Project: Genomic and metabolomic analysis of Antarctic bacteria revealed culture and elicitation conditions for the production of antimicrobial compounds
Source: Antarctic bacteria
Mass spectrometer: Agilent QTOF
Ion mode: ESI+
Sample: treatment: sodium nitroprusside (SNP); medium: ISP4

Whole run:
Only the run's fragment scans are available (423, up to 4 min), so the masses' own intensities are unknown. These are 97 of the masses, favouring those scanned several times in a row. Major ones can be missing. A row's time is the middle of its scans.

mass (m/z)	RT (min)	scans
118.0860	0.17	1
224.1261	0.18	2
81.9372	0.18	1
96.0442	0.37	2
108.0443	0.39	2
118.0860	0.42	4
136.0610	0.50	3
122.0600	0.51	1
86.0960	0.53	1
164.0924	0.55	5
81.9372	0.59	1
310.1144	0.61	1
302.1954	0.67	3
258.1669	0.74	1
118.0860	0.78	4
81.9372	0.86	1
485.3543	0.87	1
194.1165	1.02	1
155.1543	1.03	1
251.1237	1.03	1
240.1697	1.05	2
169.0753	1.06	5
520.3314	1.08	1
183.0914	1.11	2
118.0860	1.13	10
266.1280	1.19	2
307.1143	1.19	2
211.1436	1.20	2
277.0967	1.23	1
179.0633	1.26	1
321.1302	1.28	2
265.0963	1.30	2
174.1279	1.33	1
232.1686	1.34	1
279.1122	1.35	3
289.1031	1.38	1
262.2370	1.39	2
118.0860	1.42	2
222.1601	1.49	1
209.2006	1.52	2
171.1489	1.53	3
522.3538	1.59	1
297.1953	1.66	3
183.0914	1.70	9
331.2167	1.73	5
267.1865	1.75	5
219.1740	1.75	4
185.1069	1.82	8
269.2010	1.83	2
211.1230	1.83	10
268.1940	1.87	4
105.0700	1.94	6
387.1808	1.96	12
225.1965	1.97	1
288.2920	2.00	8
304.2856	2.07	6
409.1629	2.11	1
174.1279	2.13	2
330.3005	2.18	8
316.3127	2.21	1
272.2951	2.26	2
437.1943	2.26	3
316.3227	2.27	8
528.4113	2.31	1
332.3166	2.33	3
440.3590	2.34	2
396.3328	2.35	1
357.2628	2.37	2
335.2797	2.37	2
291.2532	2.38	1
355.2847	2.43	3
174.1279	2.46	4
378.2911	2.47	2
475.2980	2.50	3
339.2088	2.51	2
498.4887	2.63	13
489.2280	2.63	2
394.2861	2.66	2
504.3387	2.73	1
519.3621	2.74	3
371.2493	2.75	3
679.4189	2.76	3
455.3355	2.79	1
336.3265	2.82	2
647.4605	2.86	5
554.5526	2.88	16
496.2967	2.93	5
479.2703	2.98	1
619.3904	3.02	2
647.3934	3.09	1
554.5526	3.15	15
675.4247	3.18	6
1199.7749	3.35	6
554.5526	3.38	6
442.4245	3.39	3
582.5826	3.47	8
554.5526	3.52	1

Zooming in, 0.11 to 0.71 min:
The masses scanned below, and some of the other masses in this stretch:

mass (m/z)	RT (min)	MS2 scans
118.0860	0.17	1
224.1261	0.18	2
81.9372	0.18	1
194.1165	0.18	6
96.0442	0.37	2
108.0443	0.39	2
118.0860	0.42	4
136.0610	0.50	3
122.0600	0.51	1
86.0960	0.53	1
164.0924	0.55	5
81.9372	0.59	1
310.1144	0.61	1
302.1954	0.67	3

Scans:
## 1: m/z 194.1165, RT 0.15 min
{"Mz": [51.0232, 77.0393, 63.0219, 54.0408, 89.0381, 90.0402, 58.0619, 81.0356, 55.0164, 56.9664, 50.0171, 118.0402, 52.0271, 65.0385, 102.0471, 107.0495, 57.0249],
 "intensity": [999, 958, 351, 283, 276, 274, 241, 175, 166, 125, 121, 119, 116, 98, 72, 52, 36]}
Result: Best ion formula, uncertain: C11H16NO2+. (p = 0.51).
Peak formulas, by exact mass:
- 51.0232 = C4H3+
- 55.0164 = C3H3O+
- 63.0219 = C5H3+
- 65.0385 = C5H5+
- 77.0393 = C6H5+
- 89.0381 = C7H5+
- 107.0495 = C7H7O+ (C4H9NO lost)

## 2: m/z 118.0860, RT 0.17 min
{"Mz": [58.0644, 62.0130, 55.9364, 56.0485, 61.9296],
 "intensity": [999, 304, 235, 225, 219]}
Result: The ion is C5H12NO2+. (p = 1.00).
Peak formulas, by exact mass:
- 56.0485 = C3H6N+ (C2H6O2 lost)
- 58.0644 = C3H8N+ (C2H4O2 lost)

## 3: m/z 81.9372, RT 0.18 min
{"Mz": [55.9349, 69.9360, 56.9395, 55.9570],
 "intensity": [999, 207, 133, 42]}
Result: Reads as inorganic or metal-containing ion. (p = 0.80)

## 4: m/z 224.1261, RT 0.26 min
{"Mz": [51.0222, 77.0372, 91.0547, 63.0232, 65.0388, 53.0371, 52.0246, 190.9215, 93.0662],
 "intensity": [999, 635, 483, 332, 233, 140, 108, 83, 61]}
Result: Best ion formula, uncertain: C12H18NO3+. A better scan would help confirm this. (p = 0.84).
Peak formulas, by exact mass:
- 51.0222 = C4H3+
- 53.0371 = C4H5+
- 63.0232 = C5H3+
- 65.0388 = C5H5+
- 77.0372 = C6H5+
- 91.0547 = C7H7+

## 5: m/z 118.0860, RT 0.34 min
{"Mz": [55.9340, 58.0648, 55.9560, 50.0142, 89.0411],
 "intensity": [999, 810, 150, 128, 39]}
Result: Best ion formula, uncertain: C5H12NO2+. Some main peaks are unassigned, so the spectrum may be mixed.

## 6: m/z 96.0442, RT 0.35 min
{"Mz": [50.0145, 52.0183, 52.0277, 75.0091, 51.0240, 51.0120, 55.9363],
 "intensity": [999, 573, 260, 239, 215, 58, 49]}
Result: C5H6NO+; most likely C5H5NO as [M+H]+. No structure assigned. (p = 0.95).
Possible structures for C5H5NO [M+H]+ (probability):
- 2-Pyridone, O=c1cccc[nH]1 (22%)
- Pyridine-N-oxide, [O-][n+]1ccccc1 (4%)
- 3-hydroxypyridine, Oc1cccnc1 (4%)
- N-cyclopent-2-yn-1-ylidenehydroxylamine, ON=C1C#CCC1 (4%)
- pyran-4-imine, N=c1ccocc1 (4%)
- none of these (62%)
Peak formulas, by exact mass:
- 51.0240 = C4H3+ (CH3NO lost)
- 52.0183 = C3H2N+ (C2H4O lost)

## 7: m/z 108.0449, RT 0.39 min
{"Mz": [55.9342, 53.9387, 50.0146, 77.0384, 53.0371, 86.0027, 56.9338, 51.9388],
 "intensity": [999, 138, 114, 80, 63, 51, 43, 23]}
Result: Best ion formula, uncertain: C6H6NO+. A better scan would help confirm this. Some main peaks are unassigned, so the spectrum may be mixed.

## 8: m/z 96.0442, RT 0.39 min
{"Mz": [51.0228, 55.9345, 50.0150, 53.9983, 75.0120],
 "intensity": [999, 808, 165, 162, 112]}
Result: Best ion formula, uncertain: C5H6NO+. (p = 0.65).
Possible structures for C5H5NO [M+H]+ (probability):
- 3-hydroxypyridine, Oc1cccnc1 (28%)
- none of these (72%)
Peak formulas, by exact mass:
- 51.0228 = C4H3+ (CH3NO lost)
- 53.9983 = C2NO+ (C3H6 lost)

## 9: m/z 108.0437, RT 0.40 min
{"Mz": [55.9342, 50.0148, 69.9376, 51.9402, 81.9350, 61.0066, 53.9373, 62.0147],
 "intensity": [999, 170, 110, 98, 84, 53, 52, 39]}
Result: Best ion formula, uncertain: C6H6NO+. A better scan would help confirm this. Some main peaks are unassigned, so the spectrum may be mixed.

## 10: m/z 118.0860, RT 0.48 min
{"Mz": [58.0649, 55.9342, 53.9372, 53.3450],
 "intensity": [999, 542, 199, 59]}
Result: Best ion formula, uncertain: C5H12NO2+. (p = 0.85). Likely class: Carboxylic acids and derivatives.
Peak formulas, by exact mass:
- 58.0649 = C3H8N+ (C2H4O2 lost)

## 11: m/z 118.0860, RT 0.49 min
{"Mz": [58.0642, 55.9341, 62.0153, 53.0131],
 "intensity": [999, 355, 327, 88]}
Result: The ion is C5H12NO2+. (p = 0.93). Likely class: Carboxylic acids and derivatives.
Peak formulas, by exact mass:
- 58.0642 = C3H8N+ (C2H4O2 lost)

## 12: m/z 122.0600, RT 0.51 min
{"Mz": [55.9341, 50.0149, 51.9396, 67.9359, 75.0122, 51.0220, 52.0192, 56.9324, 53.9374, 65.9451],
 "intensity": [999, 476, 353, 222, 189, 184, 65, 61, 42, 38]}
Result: Best ion formula, uncertain: C7H8NO+. Some main peaks are unassigned, so the spectrum may be mixed.

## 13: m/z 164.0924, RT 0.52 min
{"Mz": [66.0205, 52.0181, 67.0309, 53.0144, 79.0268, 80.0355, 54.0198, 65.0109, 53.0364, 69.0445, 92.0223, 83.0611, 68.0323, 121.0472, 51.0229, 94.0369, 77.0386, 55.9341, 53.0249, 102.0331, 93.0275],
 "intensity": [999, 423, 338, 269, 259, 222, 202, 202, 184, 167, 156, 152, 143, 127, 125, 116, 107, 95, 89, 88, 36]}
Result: Likely 6-dimethylaminopurine, CN(C)c1ncnc2nc[nH]c12 (C7H9N5, [M+H]+). (p = 0.85).
Possible structures for C7H9N5 [M+H]+ (probability):
- 6-dimethylaminopurine, CN(C)c1ncnc2nc[nH]c12 (85%)
- none of these (15%)
Peak formulas, by exact mass:
- 51.0229 = C4H3+
- 52.0181 = C3H2N+
- 53.0144 = C2HN2+
- 69.0445 = C3H5N2+ (C4H5N3 lost)
- 83.0611 = C4H7N2+ (C3H3N3 lost)

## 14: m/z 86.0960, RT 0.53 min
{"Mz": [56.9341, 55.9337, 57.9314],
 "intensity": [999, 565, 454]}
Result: Best ion formula, uncertain: C5H12N+. Some main peaks are unassigned, so the spectrum may be mixed.

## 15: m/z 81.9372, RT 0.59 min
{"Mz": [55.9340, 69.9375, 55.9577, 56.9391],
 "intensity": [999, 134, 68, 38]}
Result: Reads as inorganic or metal-containing ion. (p = 0.80)

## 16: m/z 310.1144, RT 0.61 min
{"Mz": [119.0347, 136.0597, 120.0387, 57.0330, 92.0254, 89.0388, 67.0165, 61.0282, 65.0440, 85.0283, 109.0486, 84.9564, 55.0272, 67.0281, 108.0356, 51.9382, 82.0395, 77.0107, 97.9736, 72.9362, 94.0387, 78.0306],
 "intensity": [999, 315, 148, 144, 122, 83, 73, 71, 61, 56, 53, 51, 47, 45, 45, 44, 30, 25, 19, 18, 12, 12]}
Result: C12H16N5O5+; most likely C12H15N5O5 as [M+H]+. No structure assigned. (p = 0.82).
Possible structures for C12H15N5O5 [M+H]+ (probability):
- CC(=O)OCC1OC(n2cnc3c(N)ncnc32)C(O)C1O (26%)
- none of these (74%)
Peak formulas, by exact mass:
- 57.0330 = C3H5O+
- 61.0282 = C2H5O2+
- 67.0165 = C4H3O+
- 67.0281 = C3H3N2+
- 85.0283 = C4H5O2+
- 89.0388 = C7H5+
- 109.0486 = C3H9O4+

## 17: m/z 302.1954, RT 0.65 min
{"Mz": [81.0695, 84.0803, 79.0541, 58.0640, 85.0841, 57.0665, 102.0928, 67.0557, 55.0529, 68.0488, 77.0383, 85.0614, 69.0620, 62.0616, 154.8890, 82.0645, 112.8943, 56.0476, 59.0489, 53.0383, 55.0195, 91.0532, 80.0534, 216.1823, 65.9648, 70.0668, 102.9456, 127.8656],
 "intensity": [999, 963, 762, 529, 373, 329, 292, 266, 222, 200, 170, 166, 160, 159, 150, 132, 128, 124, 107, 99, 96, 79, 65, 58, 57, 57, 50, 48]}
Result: C15H28NO5+; most likely C15H27NO5 as [M+H]+. No structure assigned. (p = 0.78).
Possible structures for C15H27NO5 [M+H]+ (probability):
- CC1(C)CC(OC(=O)CCC(=O)O)CC(C)(C)N1CCO (11%)
- CC1(C)CC(O)CC(C)(C)N1CCOC(=O)CCC(=O)O (4%)
- none of these (85%)
Peak formulas, by exact mass:
- 53.0383 = C4H5+
- 55.0529 = C4H7+
- 58.0640 = C3H8N+
- 59.0489 = C3H7O+
- 68.0488 = C4H6N+
- 77.0383 = C6H5+
- 79.0541 = C6H7+
- 81.0695 = C6H9+
- 82.0645 = C5H8N+
- 84.0803 = C5H10N+
- 91.0532 = C7H7+

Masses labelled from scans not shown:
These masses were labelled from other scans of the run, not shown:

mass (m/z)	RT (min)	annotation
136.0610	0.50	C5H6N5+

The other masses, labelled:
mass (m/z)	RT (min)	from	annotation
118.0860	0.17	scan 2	C5H12NO2+
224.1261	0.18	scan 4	tentatively C12H18NO3+
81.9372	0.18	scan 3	probably an inorganic or metal-containing ion
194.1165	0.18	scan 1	tentatively C11H16NO2+
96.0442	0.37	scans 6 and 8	probably C5H5NO [M+H]+
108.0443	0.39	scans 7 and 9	tentatively C6H6NO+ (the spectrum may be mixed)
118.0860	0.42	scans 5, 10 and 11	tentatively C5H12NO2+ (the spectrum may be mixed)
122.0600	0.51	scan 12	tentatively C7H8NO+ (the spectrum may be mixed)
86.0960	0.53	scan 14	tentatively C5H12N+ (the spectrum may be mixed)
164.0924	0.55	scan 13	likely 6-dimethylaminopurine, C7H9N5 [M+H]+
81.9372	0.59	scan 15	probably an inorganic or metal-containing ion
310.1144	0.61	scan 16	probably C12H15N5O5 [M+H]+
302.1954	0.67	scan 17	probably C15H27NO5 [M+H]+